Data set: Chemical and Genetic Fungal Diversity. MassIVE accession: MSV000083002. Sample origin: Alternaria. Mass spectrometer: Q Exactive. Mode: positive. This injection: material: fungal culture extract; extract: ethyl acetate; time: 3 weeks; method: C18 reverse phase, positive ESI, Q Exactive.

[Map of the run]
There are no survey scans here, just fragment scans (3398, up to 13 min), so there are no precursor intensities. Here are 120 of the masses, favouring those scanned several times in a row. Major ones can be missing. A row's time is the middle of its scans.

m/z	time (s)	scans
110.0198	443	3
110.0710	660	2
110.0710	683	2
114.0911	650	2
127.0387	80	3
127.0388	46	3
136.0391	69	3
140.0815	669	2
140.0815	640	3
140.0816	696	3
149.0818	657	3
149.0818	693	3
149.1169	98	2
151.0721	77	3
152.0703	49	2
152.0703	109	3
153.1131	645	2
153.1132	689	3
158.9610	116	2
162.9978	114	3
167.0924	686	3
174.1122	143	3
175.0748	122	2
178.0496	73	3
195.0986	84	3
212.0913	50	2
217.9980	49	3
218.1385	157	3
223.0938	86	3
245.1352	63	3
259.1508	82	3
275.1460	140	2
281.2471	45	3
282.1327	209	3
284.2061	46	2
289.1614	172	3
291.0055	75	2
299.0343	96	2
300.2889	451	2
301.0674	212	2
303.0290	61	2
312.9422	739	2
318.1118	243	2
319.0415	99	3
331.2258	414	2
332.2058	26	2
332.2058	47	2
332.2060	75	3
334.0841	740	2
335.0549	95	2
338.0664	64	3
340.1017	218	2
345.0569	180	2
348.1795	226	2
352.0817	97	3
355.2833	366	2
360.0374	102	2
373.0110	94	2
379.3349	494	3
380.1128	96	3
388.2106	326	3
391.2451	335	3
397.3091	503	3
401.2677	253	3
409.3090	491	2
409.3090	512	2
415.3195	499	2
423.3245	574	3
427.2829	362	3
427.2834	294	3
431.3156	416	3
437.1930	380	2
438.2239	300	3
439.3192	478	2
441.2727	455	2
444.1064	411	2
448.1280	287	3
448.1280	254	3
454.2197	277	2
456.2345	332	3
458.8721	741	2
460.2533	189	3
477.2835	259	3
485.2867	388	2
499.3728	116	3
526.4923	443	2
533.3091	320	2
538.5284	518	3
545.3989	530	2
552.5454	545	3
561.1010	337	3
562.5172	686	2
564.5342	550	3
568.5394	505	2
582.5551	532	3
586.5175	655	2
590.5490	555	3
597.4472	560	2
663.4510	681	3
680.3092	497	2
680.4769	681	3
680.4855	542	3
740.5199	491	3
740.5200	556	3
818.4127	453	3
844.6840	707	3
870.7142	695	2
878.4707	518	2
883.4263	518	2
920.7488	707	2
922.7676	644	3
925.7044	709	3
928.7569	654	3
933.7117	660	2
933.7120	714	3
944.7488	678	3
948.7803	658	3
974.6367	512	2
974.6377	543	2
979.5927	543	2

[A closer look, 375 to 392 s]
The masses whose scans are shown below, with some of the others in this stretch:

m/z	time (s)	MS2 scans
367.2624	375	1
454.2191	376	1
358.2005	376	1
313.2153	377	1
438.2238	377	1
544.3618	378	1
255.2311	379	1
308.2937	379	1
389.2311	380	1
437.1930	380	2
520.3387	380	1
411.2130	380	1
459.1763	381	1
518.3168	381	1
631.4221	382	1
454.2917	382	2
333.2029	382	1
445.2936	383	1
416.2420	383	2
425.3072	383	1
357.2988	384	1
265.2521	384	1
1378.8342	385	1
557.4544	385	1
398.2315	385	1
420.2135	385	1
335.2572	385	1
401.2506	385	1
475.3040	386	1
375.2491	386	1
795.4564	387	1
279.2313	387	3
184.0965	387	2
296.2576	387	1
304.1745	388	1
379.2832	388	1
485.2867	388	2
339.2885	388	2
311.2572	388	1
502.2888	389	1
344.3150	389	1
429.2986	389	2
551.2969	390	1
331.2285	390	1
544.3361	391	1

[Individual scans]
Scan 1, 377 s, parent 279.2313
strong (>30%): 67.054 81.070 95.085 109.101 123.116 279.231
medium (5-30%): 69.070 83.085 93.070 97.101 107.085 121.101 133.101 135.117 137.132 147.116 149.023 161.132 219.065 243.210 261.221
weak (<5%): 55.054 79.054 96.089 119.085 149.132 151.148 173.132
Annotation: Ion formula C18H31O2+; adduct and structure open. Likely class: Fatty Acyls. Possibly formed in the source.
Fragment ions:
  55.054 C4H7+
  67.054 C5H7+
  69.070 C5H9+
  79.054 C6H7+
  81.070 C6H9+
  83.085 C6H11+
  93.070 C7H9+
  95.085 C7H11+
  97.101 C7H13+
  107.085 C8H11+
  109.101 C8H13+
  119.085 C9H11+
  123.116 C9H15+
  133.101 C10H13+
  135.117 C10H15+
  137.132 C10H17+
  147.116 C11H15+
  149.132 C11H17+
  151.148 C11H19+
  161.132 C12H17+
  243.210 C18H27+ (loss of 2 H2O)
  261.221 C18H29O+ (loss of H2O)
  279.231 C18H31O2+ precursor

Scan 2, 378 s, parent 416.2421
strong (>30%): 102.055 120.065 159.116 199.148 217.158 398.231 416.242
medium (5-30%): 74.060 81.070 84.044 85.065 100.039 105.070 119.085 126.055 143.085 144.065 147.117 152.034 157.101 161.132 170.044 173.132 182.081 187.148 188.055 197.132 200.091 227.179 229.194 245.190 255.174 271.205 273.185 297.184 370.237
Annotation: C24H34NO5+; most likely C24H33NO5 as [M+H]+. No structure assigned.
Fragment ions:
  74.060 C3H8NO+
  81.070 C6H9+
  84.044 C4H6NO+
  85.065 C5H9O+
  100.039 C4H6NO2+
  102.055 C4H8NO2+
  105.070 C8H9+
  119.085 C9H11+
  120.065 C4H10NO3+
  126.055 C6H8NO2+
  143.085 C11H11+
  144.065 C6H10NO3+
  147.117 C11H15+
  152.034 C7H6NO3+
  157.101 C12H13+
  159.116 C12H15+
  161.132 C12H17+
  170.044 C7H8NO4+
  173.132 C13H17+
  182.081 C9H12NO3+
  187.148 C14H19+
  188.055 C7H10NO5+
  197.132 C15H17+
  199.148 C15H19+
  200.091 C9H14NO4+
  217.158 C15H21O+
  227.179 C17H23+
  229.194 C17H25+
  245.190 C17H25O+
  255.174 C18H23O+
  271.205 C19H27O+
  273.185 C18H25O2+
  297.184 C20H25O2+
  370.237 C23H32NO3+ (loss of CH2O2)
  398.231 C24H32NO4+ (loss of H2O)
  416.242 C24H34NO5+ precursor

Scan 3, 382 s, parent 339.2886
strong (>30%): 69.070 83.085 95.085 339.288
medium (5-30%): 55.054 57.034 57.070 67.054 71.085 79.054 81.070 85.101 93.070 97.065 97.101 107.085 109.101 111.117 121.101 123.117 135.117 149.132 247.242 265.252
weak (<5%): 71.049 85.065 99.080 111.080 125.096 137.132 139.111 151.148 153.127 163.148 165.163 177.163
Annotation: Ion formula C21H39O3+; adduct and structure open. Likely class: Glycerolipids.
Fragment ions:
  55.054 C4H7+
  57.034 C3H5O+
  57.070 C4H9+
  67.054 C5H7+
  69.070 C5H9+
  71.049 C4H7O+
  71.085 C5H11+
  79.054 C6H7+
  81.070 C6H9+
  83.085 C6H11+
  85.065 C5H9O+
  85.101 C6H13+
  93.070 C7H9+
  95.085 C7H11+
  97.065 C6H9O+
  97.101 C7H13+
  99.080 C6H11O+
  107.085 C8H11+
  109.101 C8H13+
  111.080 C7H11O+
  111.117 C8H15+
  123.117 C9H15+
  125.096 C8H13O+
  135.117 C10H15+
  137.132 C10H17+
  139.111 C9H15O+
  149.132 C11H17+
  151.148 C11H19+
  153.127 C10H17O+
  163.148 C12H19+
  165.163 C12H21+
  177.163 C13H21+
  247.242 C18H31+ (loss of C3H8O3)
  265.252 C18H33O+ (loss of C3H6O2)
  339.288 C21H39O3+ precursor

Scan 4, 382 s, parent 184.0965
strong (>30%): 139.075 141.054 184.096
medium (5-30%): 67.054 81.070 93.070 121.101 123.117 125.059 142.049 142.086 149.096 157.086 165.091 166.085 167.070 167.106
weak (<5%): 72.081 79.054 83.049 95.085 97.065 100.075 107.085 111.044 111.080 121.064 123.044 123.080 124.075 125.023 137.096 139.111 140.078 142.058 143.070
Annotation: C9H14NO3+; most likely C9H13NO3 as [M+H]+. No structure assigned.
Fragment ions:
  67.054 C5H7+
  72.081 C4H10N+
  79.054 C6H7+
  81.070 C6H9+
  83.049 C5H7O+
  93.070 C7H9+ (loss of C2H5NO3)
  95.085 C7H11+ (loss of C2H3NO3)
  97.065 C6H9O+ (loss of C3H5NO2)
  100.075 C5H10NO+ (loss of C4H4O2)
  107.085 C8H11+ (loss of CH3NO3)
  111.044 C6H7O2+ (loss of C3H7NO)
  111.080 C7H11O+ (loss of C2H3NO2)
  121.064 C8H9O+ (loss of CH5NO2)
  123.044 C7H7O2+ (loss of C2H7NO)
  123.080 C8H11O+ (loss of CH3NO2)
  124.075 C7H10NO+ (loss of C2H4O2)
  125.023 C6H5O3+ (loss of C3H9N)
  125.059 C7H9O2+ (loss of C2H5NO)
  139.075 C8H11O2+ (loss of CH3NO)
  141.054 C7H9O3+ (loss of C2H5N)
  142.049 C6H8NO3+ (loss of C3H6)
  142.086 C7H12NO2+ (loss of C2H2O)
  143.070 C7H11O3+ (loss of C2H3N)
  157.086 C8H13O3+ (loss of HCN)
  166.085 C9H12NO2+ (loss of H2O)
  167.070 C9H11O3+ (loss of NH3)
  184.096 C9H14NO3+ precursor
Possible structures for C9H13NO3 [M+H]+ (probability):
  3-Aipta, CC(=O)C1=C(O)C(C(C)C)NC1=O: 0.20
  something else: 0.80

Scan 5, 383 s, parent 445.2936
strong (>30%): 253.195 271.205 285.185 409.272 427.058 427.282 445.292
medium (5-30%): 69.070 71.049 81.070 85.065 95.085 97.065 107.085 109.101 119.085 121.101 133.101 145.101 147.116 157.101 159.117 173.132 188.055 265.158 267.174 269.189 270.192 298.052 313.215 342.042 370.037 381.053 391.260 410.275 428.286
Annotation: C27H41O5+; most likely C27H40O5 as [M+H]+. No structure assigned. Likely class: Steroids and steroid derivatives.
Fragment ions:
  69.070 C5H9+
  71.049 C4H7O+
  81.070 C6H9+
  85.065 C5H9O+
  95.085 C7H11+
  97.065 C6H9O+
  107.085 C8H11+
  109.101 C8H13+
  119.085 C9H11+
  133.101 C10H13+
  145.101 C11H13+
  147.116 C11H15+
  157.101 C12H13+
  159.117 C12H15+
  173.132 C13H17+
  253.195 C19H25+
  267.174 C19H23O+
  269.189 C19H25O+
  271.205 C19H27O+
  285.185 C19H25O2+
  313.215 C21H29O2+
  409.272 C27H37O3+ (loss of 2 H2O)
  445.292 C27H41O5+ precursor

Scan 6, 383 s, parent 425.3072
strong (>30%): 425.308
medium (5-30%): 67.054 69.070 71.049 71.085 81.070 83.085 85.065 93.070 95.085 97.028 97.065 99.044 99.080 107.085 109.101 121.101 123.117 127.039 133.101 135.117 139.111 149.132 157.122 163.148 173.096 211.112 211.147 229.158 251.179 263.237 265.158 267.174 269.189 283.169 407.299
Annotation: Fragments with one fitting formula: 163.148 C12H19+, 157.122 C9H17O2+, 149.132 C11H17+, 139.111 C9H15O+, 135.117 C10H15+, 133.101 C10H13+, 127.039 C6H7O3+, 123.117 C9H15+, 109.101 C8H13+, 107.085 C8H11+, 99.080 C6H11O+, 99.044 C5H7O2+, 97.065 C6H9O+, 97.028 C5H5O2+, 95.085 C7H11+, 93.070 C7H9+, 85.065 C5H9O+, 83.085 C6H11+, 81.070 C6H9+, 71.085 C5H11+, 71.049 C4H7O+, 69.070 C5H9+, 67.054 C5H7+. Ranked ion formulas (unconfirmed): C25H45O3S+ 0.36. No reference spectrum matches.

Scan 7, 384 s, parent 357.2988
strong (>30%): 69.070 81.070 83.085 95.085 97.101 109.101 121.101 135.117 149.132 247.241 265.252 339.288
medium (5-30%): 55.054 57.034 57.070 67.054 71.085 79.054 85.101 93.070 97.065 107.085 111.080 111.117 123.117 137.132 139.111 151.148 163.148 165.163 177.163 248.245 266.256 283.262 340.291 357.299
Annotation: MG 18:1, C21H40O4, [M+H]+ (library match). The chain is known only by its carbons and double bonds. (monoacylglycerol).
Fragment ions:
  55.054 C4H7+
  57.034 C3H5O+
  57.070 C4H9+
  67.054 C5H7+
  69.070 C5H9+
  71.085 C5H11+
  79.054 C6H7+
  81.070 C6H9+
  83.085 C6H11+
  85.101 C6H13+
  93.070 C7H9+
  95.085 C7H11+
  97.065 C6H9O+
  97.101 C7H13+
  107.085 C8H11+
  109.101 C8H13+
  111.080 C7H11O+
  111.117 C8H15+
  123.117 C9H15+
  135.117 C10H15+
  137.132 C10H17+
  139.111 C9H15O+
  149.132 C11H17+
  151.148 C11H19+
  163.148 C12H19+
  165.163 C12H21+
  177.163 C13H21+
  247.241 C18H31+
  265.252 C18H33O+ (loss of C3H8O3)
  283.262 C18H35O2+ (loss of C3H6O2)
  339.288 C21H39O3+ (loss of H2O)
  357.299 C21H41O4+ precursor

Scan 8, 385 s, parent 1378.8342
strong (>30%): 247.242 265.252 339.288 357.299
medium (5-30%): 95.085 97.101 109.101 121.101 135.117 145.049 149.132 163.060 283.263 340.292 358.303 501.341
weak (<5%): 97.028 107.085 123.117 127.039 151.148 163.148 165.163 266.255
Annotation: Fragments with one fitting formula: 163.060 C6H11O5+, 149.132 C11H17+, 145.049 C6H9O4+, 135.117 C10H15+, 109.101 C8H13+, 97.101 C7H13+, 95.085 C7H11+. Formula: undetermined. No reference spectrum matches.

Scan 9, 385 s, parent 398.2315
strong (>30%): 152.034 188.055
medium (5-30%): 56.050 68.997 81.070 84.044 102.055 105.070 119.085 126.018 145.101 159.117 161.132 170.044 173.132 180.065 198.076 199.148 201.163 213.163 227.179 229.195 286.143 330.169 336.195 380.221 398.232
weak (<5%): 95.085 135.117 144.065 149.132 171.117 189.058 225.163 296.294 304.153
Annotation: C24H32NO4+; most likely C24H31NO4 as [M+H]+. No structure assigned. Likely class: Pyrrolines.
Fragment ions:
  56.050 C3H6N+
  68.997 C3HO2+
  81.070 C6H9+
  84.044 C4H6NO+
  95.085 C7H11+
  102.055 C4H8NO2+
  105.070 C8H9+
  119.085 C9H11+
  126.018 C5H4NO3+
  135.117 C10H15+
  144.065 C6H10NO3+
  145.101 C11H13+
  149.132 C11H17+
  152.034 C7H6NO3+
  159.117 C12H15+
  161.132 C12H17+
  170.044 C7H8NO4+
  171.117 C13H15+
  173.132 C13H17+
  180.065 C9H10NO3+
  198.076 C9H12NO4+
  199.148 C15H19+
  201.163 C15H21+
  213.163 C16H21+
  225.163 C17H21+
  227.179 C17H23+
  229.195 C17H25+
  286.143 C17H20NO3+
  304.153 C17H22NO4+ (loss of C7H10)
  330.169 C19H24NO4+ (loss of C5H8)
  336.195 C22H26NO2+ (loss of C2H6O2)
  380.221 C24H30NO3+ (loss of H2O)
  398.232 C24H32NO4+ precursor
Possible structures for C24H31NO4 [M+H]+ (probability):
  Altercrasin E, CC=CC1C=C2C=CC3CC(C)CCC3C2(C)C(=O)C12C(=O)NC(C(C)O)C2=O: 0.15
  CC=CC=CC1C=CC2CC(C)C=CC2C1(C)C(O)=C1C(=O)NC(C(C)O)C1=O (in silico): 0.10
  something else: 0.75

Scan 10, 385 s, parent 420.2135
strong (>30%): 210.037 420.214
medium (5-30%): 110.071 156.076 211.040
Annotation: Comes out with scan 9, and the two masses fit one molecule, C24H31NO4, as [M+H]+ there and [M+Na]+ here. That would make the ion C24H31NNaO4+.

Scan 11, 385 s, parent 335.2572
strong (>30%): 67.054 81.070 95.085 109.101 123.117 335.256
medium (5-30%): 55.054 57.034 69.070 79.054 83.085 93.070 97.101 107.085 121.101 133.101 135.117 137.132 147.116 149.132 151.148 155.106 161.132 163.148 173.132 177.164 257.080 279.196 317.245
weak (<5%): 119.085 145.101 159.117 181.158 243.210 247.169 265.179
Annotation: A weak lead: MG 18:3, C21H36O4, [M+H-H2O]+.
Fragment ions:
  55.054 C4H7+
  57.034 C3H5O+
  67.054 C5H7+
  69.070 C5H9+
  79.054 C6H7+
  81.070 C6H9+
  83.085 C6H11+
  93.070 C7H9+
  95.085 C7H11+
  97.101 C7H13+
  107.085 C8H11+
  109.101 C8H13+
  119.085 C9H11+
  123.117 C9H15+
  133.101 C10H13+
  135.117 C10H15+
  137.132 C10H17+
  145.101 C11H13+
  147.116 C11H15+
  149.132 C11H17+
  151.148 C11H19+
  155.106 C9H15O2+
  159.117 C12H15+
  161.132 C12H17+
  163.148 C12H19+
  173.132 C13H17+
  177.164 C13H21+
  181.158 C12H21O+
  243.210 C18H27+ (loss of C3H8O3)
  247.169 C16H23O2+ (loss of C5H12O)
  265.179 C16H25O3+ (loss of C5H10)
  279.196 C17H27O3+ (loss of C4H8)
  335.256 C21H35O3+ precursor

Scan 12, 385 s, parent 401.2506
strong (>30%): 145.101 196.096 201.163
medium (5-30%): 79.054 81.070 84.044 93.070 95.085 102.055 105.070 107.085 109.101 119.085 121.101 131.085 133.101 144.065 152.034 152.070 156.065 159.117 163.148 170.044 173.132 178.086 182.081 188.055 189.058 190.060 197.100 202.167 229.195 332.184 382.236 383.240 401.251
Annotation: Ion formula C24H34NO4+; adduct and structure open. What was isolated is the M+1 isotope of that ion.

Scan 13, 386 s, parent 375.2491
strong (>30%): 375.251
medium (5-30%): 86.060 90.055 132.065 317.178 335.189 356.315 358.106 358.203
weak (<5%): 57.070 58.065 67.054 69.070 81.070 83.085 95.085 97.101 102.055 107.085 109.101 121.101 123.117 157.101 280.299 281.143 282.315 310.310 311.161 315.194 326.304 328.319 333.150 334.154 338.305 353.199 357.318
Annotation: Best ion formula, uncertain: C21H36NaO4+. Another ion of the same compound would help confirm this.

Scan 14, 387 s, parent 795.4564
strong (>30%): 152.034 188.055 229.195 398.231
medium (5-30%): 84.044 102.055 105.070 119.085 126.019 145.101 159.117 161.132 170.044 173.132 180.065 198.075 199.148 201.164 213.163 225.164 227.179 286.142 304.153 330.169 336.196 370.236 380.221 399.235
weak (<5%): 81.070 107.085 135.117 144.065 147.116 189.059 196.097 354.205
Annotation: Elutes with scan 9, and the two masses fit one molecule, C24H31NO4, as [M+H]+ there and [2M+H]+ here. That would make the ion C48H63N2O8+.
Fragment ions:
  81.070 C6H9+
  84.044 C4H6NO+
  102.055 C4H8NO2+
  105.070 C8H9+
  107.085 C8H11+
  119.085 C9H11+
  126.019 C5H4NO3+
  135.117 C10H15+
  144.065 C6H10NO3+
  145.101 C11H13+
  147.116 C11H15+
  152.034 C7H6NO3+
  159.117 C12H15+
  161.132 C12H17+
  170.044 C7H8NO4+
  173.132 C13H17+
  180.065 C9H10NO3+
  188.055 C7H10NO5+
  196.097 C10H14NO3+
  198.075 C9H12NO4+
  199.148 C15H19+
  201.164 C15H21+
  213.163 C16H21+
  225.164 C17H21+
  227.179 C17H23+
  229.195 C17H25+
  286.142 C17H20NO3+
  304.153 C17H22NO4+
  330.169 C19H24NO4+
  336.196 C22H26NO2+
  354.205 C22H28NO3+
  370.236 C23H32NO3+
  380.221 C24H30NO3+
  398.231 C24H32NO4+
Possible structures for C24H31NO4 [2M+H]+ (probability):
  Altercrasin E, CC=CC1C=C2C=CC3CC(C)CCC3C2(C)C(=O)C12C(=O)NC(C(C)O)C2=O: 0.12
  CC=CC=CC1C=CC2CC(C)C=CC2C1(C)C(O)=C1C(=O)NC(C(C)O)C1=O (in silico): 0.07
  something else: 0.81

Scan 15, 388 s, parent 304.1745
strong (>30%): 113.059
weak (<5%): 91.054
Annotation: Tentatively C=C(C)C(=O)OCCOCCOCCOC(=O)C(=C)C or a related isomer (C14H22O6, [M+NH4]+). Likely class: Carboxylic acids and derivatives.
Fragment ions:
  91.054 C7H7+
  113.059 C6H9O2+
Possible structures for C14H22O6 [M+NH4]+ (probability):
  C=C(C)C(=O)OCCOCCOCCOC(=O)C(=C)C: 0.44
  something else: 0.56

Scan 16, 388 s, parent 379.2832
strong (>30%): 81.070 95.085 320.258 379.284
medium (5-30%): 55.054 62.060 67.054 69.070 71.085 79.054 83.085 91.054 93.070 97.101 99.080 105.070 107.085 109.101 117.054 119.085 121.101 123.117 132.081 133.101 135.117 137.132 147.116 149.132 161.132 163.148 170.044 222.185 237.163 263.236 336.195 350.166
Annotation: Ion formula C23H39O4+; adduct and structure open.
Fragment ions:
  55.054 C4H7+
  67.054 C5H7+
  69.070 C5H9+
  71.085 C5H11+
  79.054 C6H7+
  81.070 C6H9+
  83.085 C6H11+
  91.054 C7H7+
  93.070 C7H9+
  95.085 C7H11+
  97.101 C7H13+
  99.080 C6H11O+
  105.070 C8H9+
  107.085 C8H11+
  109.101 C8H13+
  117.054 C5H9O3+
  119.085 C9H11+
  123.117 C9H15+
  133.101 C10H13+
  135.117 C10H15+
  137.132 C10H17+
  147.116 C11H15+
  149.132 C11H17+
  161.132 C12H17+
  163.148 C12H19+
  263.236 C18H31O+
  379.284 C23H39O4+ precursor

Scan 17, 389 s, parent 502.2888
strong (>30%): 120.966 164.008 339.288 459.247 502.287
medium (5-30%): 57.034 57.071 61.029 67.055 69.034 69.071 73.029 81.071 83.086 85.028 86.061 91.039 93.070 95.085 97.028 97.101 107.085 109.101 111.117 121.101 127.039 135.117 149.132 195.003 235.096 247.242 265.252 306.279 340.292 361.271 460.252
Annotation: C23H46NNaO7P+; most likely C23H46NO7P as [M+Na]+. No structure assigned. Likely class: Glycerophospholipids.
Fragment ions:
  57.034 C3H5O+
  57.071 C4H9+
  61.029 C2H5O2+
  67.055 C5H7+
  69.034 C4H5O+
  69.071 C5H9+
  73.029 C3H5O2+
  81.071 C6H9+
  83.086 C6H11+
  85.028 C4H5O2+
  86.061 C4H8NO+
  91.039 C3H7O3+
  93.070 C7H9+
  95.085 C7H11+
  97.028 C5H5O2+
  97.101 C7H13+
  107.085 C8H11+
  109.101 C8H13+
  111.117 C8H15+
  127.039 C6H7O3+
  135.117 C10H15+
  149.132 C11H17+
  164.008 C2H8NNaO4P+
  195.003 C3H9NaO6P+
  235.096 C13H15O4+
  247.242 C18H31+
  265.252 C18H33O+
  306.279 C20H36NO+
  339.288 C21H39O3+
  361.271 C21H38NaO3+
  459.247 C21H41NaO7P+ (loss of C2H5N)
  502.287 C23H46NNaO7P+ precursor

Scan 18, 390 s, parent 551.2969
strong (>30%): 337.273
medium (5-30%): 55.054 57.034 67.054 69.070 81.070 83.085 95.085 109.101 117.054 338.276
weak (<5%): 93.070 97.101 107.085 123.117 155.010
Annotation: Best ion formula, uncertain: C26H48O10P+.
Fragment ions:
  55.054 C4H7+
  57.034 C3H5O+
  67.054 C5H7+
  69.070 C5H9+
  81.070 C6H9+
  83.085 C6H11+
  93.070 C7H9+
  95.085 C7H11+
  97.101 C7H13+
  107.085 C8H11+
  109.101 C8H13+
  117.054 C5H9O3+
  123.117 C9H15+
  155.010 C3H8O5P+
  337.273 C21H37O3+

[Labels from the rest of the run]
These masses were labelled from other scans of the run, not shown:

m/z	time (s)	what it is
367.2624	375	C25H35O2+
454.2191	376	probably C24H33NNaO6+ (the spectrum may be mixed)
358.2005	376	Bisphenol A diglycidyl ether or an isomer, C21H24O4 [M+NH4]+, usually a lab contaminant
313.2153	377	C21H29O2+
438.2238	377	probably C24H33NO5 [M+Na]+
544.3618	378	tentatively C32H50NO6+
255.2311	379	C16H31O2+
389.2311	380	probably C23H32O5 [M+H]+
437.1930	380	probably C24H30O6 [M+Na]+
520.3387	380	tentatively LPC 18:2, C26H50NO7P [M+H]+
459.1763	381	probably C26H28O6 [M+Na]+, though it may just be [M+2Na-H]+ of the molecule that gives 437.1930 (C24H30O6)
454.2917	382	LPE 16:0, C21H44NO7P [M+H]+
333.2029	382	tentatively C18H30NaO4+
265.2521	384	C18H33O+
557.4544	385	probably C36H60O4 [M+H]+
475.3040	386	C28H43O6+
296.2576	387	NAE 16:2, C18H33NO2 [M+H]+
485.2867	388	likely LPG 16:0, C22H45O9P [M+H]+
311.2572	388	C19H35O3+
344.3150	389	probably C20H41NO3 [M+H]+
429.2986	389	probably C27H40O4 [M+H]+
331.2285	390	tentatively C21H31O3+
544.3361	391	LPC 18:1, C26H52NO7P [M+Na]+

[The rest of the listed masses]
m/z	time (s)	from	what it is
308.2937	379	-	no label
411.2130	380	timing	probably [M+Na]+ of the molecule that gives 389.2311 (C23H32O5)
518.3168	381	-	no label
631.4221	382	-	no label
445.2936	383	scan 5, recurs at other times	probably C27H40O5 [M+H]+ (perhaps background, or a peak's tail)
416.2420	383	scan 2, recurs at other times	probably C24H33NO5 [M+H]+ (perhaps background, or a peak's tail)
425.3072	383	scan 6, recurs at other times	no label (perhaps background, or a peak's tail)
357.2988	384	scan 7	putatively MG 18:1, C21H40O4 [M+H]+
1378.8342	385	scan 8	no label
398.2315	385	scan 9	probably C24H31NO4 [M+H]+
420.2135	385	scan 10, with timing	probably [M+Na]+ of the molecule that gives 398.2315 (C24H31NO4)
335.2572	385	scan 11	tentatively MG 18:3, C21H36O4 [M+H-H2O]+
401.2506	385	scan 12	perhaps an isotope peak of C24H34NO4+
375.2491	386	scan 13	tentatively C21H36NaO4+
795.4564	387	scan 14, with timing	probably [2M+H]+ of the molecule that gives 398.2315 (C24H31NO4)
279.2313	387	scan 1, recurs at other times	C18H31O2+ (perhaps background, or a peak's tail)
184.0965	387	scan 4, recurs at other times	probably C9H13NO3 [M+H]+ (perhaps background, or a peak's tail)
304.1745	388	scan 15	tentatively C=C(C)C(=O)OCCOCCOCCOC(=O)C(=C)C or an isomer, C14H22O6 [M+NH4]+, usually a lab contaminant
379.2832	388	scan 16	C23H39O4+
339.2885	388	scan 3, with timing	probably [M+H-H2O]+ of the molecule that gives 357.2988 (putatively MG 18:1)
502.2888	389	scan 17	probably C23H46NO7P [M+Na]+
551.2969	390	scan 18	tentatively C26H48O10P+

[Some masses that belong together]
- At 380 s, 2 masses probably come from one molecule, C23H32O5: 389.2311 [M+H]+ and 411.2130 [M+Na]+.
- At 384 s, 2 masses probably come from one molecule, putatively MG 18:1 (C21H40O4): 357.2988 [M+H]+ and 339.2885 [M+H-H2O]+.
- At 385 s, 3 masses probably come from one molecule, C24H31NO4: 398.2315 [M+H]+, 420.2135 [M+Na]+ and 795.4564 [2M+H]+.